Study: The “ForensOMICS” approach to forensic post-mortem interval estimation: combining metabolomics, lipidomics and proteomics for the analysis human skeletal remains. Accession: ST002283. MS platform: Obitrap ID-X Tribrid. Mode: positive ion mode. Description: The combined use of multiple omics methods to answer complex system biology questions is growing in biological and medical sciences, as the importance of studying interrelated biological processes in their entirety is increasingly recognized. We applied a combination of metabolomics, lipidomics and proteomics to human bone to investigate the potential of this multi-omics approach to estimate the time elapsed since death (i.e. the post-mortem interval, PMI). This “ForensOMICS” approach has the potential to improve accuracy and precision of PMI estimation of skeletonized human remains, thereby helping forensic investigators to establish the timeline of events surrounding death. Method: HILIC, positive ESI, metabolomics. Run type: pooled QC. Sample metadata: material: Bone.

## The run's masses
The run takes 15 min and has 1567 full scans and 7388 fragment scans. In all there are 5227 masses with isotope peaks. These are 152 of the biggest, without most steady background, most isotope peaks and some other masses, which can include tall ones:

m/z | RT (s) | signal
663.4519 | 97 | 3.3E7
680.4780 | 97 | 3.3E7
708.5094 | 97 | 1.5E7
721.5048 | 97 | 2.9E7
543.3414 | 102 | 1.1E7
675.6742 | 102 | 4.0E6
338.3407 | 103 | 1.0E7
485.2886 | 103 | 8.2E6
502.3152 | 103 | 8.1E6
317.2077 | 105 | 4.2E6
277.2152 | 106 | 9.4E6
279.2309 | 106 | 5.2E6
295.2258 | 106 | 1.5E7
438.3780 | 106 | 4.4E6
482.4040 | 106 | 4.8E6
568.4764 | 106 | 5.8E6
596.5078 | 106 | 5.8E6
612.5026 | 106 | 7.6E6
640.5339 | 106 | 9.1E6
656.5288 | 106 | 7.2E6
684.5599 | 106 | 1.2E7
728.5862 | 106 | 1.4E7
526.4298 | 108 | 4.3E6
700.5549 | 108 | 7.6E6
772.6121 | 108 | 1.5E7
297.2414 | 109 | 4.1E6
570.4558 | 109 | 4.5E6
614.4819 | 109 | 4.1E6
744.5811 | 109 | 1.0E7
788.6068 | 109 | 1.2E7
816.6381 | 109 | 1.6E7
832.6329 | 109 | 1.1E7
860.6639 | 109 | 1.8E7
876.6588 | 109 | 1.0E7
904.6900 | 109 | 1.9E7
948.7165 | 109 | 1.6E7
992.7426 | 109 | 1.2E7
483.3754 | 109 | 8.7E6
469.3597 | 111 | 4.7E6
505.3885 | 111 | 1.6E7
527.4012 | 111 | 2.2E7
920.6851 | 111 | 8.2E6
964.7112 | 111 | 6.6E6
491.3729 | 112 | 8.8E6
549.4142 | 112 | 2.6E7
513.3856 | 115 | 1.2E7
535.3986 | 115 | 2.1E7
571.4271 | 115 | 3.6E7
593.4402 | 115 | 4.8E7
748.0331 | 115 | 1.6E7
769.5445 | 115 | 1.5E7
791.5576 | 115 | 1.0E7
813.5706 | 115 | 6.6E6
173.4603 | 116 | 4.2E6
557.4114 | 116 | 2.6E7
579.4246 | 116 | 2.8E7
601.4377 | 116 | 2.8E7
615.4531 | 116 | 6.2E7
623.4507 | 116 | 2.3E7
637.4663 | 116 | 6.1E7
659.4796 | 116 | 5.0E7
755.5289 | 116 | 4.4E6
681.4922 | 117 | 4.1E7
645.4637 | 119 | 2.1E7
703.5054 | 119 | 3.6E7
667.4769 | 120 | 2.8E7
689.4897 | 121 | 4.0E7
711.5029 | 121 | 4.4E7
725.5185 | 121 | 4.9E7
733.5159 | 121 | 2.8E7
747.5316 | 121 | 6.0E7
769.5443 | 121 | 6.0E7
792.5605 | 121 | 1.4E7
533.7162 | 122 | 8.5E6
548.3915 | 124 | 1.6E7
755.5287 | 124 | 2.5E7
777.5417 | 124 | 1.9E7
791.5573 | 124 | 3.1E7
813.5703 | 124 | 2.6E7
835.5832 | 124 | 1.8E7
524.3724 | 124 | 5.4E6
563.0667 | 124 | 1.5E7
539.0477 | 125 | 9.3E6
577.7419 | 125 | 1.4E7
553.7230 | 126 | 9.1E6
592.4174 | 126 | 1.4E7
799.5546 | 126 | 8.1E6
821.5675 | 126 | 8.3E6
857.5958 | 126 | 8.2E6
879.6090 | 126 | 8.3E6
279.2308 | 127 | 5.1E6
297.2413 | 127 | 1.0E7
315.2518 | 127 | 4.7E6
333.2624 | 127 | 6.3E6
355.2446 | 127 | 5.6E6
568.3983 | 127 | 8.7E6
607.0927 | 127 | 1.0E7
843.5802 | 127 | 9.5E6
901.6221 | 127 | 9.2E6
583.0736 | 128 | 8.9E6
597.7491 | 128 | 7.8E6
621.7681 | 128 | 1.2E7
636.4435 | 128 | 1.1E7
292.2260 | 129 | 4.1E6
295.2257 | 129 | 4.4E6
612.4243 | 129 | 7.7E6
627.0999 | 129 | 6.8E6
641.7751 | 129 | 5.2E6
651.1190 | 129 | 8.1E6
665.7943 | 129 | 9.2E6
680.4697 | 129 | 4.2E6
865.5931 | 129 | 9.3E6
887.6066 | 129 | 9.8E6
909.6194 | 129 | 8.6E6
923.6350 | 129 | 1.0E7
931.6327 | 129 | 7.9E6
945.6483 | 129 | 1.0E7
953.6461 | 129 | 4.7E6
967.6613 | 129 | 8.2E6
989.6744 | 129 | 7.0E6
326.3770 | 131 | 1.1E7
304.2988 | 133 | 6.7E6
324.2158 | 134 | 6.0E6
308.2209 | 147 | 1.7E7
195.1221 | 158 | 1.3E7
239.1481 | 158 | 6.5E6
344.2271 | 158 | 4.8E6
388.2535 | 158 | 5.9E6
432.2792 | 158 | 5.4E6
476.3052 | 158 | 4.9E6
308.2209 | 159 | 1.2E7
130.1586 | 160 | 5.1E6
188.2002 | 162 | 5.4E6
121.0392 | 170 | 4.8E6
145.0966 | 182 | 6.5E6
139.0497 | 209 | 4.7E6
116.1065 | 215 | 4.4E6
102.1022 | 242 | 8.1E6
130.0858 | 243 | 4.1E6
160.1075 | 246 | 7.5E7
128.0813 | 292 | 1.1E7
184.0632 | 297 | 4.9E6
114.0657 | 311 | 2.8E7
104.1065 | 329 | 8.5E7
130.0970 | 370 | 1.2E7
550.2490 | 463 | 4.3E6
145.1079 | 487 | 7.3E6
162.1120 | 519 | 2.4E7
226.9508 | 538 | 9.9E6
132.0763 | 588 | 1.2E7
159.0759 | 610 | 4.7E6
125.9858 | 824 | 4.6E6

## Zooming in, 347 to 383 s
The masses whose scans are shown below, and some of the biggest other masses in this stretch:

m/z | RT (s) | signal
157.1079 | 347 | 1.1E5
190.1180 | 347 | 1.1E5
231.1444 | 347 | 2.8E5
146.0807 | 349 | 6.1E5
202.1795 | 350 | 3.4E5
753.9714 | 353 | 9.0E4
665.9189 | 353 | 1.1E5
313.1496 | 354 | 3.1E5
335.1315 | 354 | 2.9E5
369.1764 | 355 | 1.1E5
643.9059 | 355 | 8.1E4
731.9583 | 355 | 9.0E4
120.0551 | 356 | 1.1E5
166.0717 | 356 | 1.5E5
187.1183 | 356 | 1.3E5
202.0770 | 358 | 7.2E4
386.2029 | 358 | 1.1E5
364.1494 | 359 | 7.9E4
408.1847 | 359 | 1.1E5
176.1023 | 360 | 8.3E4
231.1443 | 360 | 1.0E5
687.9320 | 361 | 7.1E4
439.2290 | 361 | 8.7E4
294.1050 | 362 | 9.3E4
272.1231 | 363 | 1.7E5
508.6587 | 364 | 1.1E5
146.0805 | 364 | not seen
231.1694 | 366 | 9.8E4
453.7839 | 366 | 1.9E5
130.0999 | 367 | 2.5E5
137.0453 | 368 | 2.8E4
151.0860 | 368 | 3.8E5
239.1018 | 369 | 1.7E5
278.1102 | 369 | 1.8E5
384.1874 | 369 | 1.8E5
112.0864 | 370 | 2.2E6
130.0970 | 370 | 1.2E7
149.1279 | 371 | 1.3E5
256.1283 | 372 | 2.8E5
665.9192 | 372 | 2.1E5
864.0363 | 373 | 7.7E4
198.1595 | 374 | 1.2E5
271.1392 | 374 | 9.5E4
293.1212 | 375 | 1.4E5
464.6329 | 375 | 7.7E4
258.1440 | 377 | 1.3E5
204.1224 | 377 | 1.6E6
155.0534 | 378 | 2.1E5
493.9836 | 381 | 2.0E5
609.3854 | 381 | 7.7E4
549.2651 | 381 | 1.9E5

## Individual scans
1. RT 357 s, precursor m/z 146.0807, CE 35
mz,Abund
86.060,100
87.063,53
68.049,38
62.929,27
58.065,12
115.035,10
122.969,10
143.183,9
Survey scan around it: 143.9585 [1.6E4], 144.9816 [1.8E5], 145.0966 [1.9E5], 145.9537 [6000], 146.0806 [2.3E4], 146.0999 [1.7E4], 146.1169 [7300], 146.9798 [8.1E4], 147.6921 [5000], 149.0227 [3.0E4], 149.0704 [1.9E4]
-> Likely formula C6H11NO3 ([M+H]+, ion C6H12NO3+). A better scan would help confirm this. The spectrum may be mixed.
Structure candidates for C6H11NO3 [M+H]+, most likely first:
14% 4-acetamidobutanoate, CC(=O)NCCCC(=O)O
4% COC(=O)C1CC(O)CN1
82% other
Peaks:
58.065: C3H8N+
68.049: C4H6N+
86.060: C4H8NO+

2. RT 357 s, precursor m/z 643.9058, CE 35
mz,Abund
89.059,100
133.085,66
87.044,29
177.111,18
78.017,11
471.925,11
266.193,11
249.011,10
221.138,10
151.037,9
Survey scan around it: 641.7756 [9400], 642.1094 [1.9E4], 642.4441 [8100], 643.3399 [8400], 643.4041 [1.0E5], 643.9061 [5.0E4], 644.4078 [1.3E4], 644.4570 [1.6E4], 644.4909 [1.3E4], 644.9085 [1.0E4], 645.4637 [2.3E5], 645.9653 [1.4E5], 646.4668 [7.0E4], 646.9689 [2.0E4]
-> No confident match or formula. The spectrum may be mixed.

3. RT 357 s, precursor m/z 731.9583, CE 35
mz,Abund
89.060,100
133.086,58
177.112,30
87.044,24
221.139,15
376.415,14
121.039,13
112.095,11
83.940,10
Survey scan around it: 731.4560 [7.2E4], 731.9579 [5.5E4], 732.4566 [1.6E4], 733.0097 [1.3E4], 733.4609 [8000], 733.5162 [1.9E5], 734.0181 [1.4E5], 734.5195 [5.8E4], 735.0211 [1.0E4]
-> Unknown. The spectrum may be mixed.

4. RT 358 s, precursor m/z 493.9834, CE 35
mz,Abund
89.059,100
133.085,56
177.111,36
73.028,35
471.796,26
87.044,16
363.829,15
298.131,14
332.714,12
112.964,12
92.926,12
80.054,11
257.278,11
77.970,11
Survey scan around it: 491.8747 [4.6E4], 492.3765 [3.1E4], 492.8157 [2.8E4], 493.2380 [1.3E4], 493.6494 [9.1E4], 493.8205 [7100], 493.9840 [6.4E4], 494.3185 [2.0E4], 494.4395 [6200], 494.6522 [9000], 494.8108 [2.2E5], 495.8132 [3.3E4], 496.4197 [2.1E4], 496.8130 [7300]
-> No annotation. The spectrum may be mixed.

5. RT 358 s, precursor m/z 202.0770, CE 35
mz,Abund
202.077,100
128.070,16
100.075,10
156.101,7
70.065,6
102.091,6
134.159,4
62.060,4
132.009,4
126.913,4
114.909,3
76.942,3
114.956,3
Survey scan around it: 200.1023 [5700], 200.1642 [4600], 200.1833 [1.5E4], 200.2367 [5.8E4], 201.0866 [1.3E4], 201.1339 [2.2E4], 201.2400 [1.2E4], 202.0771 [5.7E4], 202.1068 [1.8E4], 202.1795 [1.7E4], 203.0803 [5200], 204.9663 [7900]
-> Not annotated.

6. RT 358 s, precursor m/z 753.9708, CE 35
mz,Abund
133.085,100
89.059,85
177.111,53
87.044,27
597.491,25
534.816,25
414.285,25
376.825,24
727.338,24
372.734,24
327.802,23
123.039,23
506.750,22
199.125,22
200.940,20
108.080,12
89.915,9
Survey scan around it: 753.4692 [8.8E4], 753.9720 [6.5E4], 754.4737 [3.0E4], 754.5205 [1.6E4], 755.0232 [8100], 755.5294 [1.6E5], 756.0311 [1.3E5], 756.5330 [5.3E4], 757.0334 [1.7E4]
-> Unknown. The spectrum may be mixed.

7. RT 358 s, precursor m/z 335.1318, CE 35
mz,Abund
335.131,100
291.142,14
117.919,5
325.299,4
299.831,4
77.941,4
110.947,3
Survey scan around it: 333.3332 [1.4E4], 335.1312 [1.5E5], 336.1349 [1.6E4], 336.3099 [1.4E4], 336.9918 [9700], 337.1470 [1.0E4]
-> Tentative composition C13H20N4NaO5+. A better scan would help confirm this.

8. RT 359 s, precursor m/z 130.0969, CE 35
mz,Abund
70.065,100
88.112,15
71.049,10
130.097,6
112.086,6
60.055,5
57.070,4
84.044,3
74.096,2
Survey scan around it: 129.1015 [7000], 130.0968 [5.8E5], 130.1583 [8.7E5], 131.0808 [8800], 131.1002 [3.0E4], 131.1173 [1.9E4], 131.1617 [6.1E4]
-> Likely formula C5H11N3O ([M+H]+, ion C5H12N3O+). The spectrum may be mixed.
Structure candidates for C5H11N3O [M+H]+, most likely first:
30% 4-guanidinobutanal, N=C(N)NCCCC=O
15% 2-hydroxypyrrolidine-1-carboximidamide, N=C(N)N1CCCC1O
55% other
Peaks:
70.065: C4H8N+
71.049: C4H7O+
112.086: C5H10N3+
130.097: C5H12N3O+ precursor

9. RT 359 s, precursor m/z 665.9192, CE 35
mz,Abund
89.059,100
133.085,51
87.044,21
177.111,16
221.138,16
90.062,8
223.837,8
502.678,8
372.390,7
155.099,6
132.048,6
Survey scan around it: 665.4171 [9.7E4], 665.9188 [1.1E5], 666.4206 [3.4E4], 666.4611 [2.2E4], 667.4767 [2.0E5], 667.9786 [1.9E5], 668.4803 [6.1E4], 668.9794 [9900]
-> No annotation. The spectrum may be mixed.

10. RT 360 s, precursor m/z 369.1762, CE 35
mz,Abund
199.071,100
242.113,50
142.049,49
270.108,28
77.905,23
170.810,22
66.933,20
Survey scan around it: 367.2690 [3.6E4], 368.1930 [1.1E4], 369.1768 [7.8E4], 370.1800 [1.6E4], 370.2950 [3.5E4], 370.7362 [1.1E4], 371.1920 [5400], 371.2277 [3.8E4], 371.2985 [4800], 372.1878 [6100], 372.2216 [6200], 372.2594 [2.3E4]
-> Tentative composition C26H26P+. May be an in-source fragment. Some main peaks are unassigned, so the spectrum may be mixed.

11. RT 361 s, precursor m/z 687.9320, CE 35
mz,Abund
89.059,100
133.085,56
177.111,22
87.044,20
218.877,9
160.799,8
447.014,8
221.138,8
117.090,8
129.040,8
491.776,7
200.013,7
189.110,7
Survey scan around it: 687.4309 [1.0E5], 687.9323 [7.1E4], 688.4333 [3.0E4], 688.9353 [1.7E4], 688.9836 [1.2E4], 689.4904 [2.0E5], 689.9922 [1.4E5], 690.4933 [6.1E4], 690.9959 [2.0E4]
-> Unknown. The spectrum may be mixed.

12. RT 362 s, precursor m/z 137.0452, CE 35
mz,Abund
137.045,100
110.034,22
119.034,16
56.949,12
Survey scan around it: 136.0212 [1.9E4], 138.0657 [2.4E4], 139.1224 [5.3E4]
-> Tentatively Allopurinol, Oc1ncnc2n[nH]cc12 (C5H4N4O, [M+H]+).
Structure candidates for C5H4N4O [M+H]+, most likely first:
60% Allopurinol, Oc1ncnc2n[nH]cc12
5% Hypoxanthine, Oc1ncnc2nc[nH]c12
35% other
Peaks:
110.034: C4H4N3O+
119.034: C5H3N4+
137.045: C5H5N4O+ precursor

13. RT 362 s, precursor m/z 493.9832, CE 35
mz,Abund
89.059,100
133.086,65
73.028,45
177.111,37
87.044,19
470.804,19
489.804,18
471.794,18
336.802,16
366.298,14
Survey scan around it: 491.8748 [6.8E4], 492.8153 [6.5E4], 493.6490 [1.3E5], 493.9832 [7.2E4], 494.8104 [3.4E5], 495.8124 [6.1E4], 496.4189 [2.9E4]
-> No confident match or formula. The spectrum may be mixed.

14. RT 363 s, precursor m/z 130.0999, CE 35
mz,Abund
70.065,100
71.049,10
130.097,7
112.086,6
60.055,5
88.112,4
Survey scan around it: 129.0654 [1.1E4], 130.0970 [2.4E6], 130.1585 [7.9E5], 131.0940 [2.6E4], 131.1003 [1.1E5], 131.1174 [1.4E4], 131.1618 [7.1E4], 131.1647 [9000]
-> Likely formula C5H11N3O ([M+H]+, ion C5H12N3O+).
Peaks:
70.065: C4H8N+
71.049: C4H7O+
112.086: C5H10N3+
130.097: C5H12N3O+ precursor

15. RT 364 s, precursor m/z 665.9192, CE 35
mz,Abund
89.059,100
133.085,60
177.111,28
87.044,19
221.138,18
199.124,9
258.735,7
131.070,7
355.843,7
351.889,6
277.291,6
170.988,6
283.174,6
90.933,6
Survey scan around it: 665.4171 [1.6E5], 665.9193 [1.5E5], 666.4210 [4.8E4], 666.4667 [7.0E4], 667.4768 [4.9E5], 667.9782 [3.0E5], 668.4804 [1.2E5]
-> Unassigned. The spectrum may be mixed.

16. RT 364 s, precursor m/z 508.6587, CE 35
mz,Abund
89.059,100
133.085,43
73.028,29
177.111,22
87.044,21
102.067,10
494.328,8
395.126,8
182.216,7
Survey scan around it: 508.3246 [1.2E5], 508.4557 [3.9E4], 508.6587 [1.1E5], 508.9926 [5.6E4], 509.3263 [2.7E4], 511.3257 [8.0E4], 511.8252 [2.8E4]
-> Not annotated. The spectrum may be mixed.

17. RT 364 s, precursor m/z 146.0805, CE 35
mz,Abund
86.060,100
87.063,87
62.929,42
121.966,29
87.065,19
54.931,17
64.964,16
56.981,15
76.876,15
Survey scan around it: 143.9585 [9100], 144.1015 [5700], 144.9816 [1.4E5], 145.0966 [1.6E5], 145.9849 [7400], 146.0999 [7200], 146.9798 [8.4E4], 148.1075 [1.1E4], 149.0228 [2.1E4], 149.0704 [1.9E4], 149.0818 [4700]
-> Likely formula C6H11NO3 ([M+H]+, ion C6H12NO3+). Some main peaks are unassigned, so the spectrum may be mixed.

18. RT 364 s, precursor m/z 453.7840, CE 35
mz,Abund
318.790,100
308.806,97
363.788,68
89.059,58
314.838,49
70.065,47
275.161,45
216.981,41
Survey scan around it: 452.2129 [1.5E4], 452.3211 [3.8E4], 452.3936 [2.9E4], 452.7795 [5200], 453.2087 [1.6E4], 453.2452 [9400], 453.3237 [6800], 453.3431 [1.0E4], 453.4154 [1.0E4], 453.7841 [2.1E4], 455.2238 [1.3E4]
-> Likely inorganic or metal-containing ion. The spectrum may be mixed.

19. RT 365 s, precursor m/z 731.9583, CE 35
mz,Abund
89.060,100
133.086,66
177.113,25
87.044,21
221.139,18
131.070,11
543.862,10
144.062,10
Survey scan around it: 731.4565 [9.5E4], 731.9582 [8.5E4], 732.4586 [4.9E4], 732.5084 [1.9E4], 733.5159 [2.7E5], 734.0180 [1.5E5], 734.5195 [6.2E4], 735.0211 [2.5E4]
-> Unassigned. The spectrum may be mixed.

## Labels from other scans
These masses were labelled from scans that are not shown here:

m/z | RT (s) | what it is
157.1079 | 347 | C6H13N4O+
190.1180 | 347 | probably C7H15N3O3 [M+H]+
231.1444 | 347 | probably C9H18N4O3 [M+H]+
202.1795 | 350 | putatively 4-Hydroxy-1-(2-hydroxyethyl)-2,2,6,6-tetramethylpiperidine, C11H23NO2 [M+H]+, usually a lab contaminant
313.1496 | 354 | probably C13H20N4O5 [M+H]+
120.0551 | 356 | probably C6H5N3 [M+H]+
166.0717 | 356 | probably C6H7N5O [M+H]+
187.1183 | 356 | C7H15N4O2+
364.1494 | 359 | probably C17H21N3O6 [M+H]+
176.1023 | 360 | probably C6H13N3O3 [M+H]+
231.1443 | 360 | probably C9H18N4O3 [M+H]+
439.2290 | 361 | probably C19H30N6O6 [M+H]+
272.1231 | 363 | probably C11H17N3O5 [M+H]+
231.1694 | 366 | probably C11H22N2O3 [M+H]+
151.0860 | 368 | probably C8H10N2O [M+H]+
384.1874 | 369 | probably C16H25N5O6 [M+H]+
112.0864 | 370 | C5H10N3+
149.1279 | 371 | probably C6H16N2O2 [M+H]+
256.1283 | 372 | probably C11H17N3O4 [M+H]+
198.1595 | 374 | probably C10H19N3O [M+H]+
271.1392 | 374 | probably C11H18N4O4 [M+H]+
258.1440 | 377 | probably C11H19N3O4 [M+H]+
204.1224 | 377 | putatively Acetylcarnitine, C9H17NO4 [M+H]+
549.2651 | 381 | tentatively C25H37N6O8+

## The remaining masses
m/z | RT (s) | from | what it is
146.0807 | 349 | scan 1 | probably C6H11NO3 [M+H]+ (the spectrum may be mixed)
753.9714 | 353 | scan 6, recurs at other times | no label (perhaps background, or a peak's tail)
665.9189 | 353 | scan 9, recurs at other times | no label (perhaps background, or a peak's tail)
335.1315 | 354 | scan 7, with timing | probably [M+Na]+ of the molecule that gives 313.1496 (C13H20N4O5)
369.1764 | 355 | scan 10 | tentatively C26H26P+ (the spectrum may be mixed)
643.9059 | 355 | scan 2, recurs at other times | no label (perhaps background, or a peak's tail)
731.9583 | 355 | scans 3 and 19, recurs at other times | no label (perhaps background, or a peak's tail)
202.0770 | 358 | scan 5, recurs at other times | no label (perhaps background, or a peak's tail)
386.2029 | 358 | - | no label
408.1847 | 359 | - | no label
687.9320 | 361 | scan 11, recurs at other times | no label (perhaps background, or a peak's tail)
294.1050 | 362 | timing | probably [M+Na]+ of the molecule that gives 272.1231 (C11H17N3O5)
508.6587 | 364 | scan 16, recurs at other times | no label (perhaps background, or a peak's tail)
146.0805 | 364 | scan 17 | probably C6H11NO3 [M+H]+ (the spectrum may be mixed) (not in the survey scan, so doubtful)
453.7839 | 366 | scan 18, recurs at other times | probably an inorganic or metal-containing ion (perhaps background, or a peak's tail)
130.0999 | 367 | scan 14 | probably C5H11N3O [M+H]+
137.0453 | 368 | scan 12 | tentatively Allopurinol, C5H4N4O [M+H]+
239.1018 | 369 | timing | probably [M+H-NH3]+ of the molecule that gives 256.1283 (C11H17N3O4)
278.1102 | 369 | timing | probably [M+Na]+ of the molecule that gives 256.1283 (C11H17N3O4)
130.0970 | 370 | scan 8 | probably C5H11N3O [M+H]+ (the spectrum may be mixed)
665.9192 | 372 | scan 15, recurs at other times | no label (perhaps background, or a peak's tail)
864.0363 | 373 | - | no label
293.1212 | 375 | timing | probably [M+Na]+ of the molecule that gives 271.1392 (C11H18N4O4)
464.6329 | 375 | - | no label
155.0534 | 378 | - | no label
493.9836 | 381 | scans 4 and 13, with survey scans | probably an isotope peak of 493.6490
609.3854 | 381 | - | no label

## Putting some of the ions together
- At 354 s, 2 masses probably come from one molecule, C13H20N4O5: 313.1496 [M+H]+ and 335.1315 [M+Na]+.
- At 363 s, 2 masses probably come from one molecule, C11H17N3O5: 272.1231 [M+H]+ and 294.1050 [M+Na]+.
- At 372 s, 3 masses probably come from one molecule, C11H17N3O4: 256.1283 [M+H]+, 278.1102 [M+Na]+ and 239.1018 [M+H-NH3]+.
- At 374 s, 2 masses probably come from one molecule, C11H18N4O4: 271.1392 [M+H]+ and 293.1212 [M+Na]+.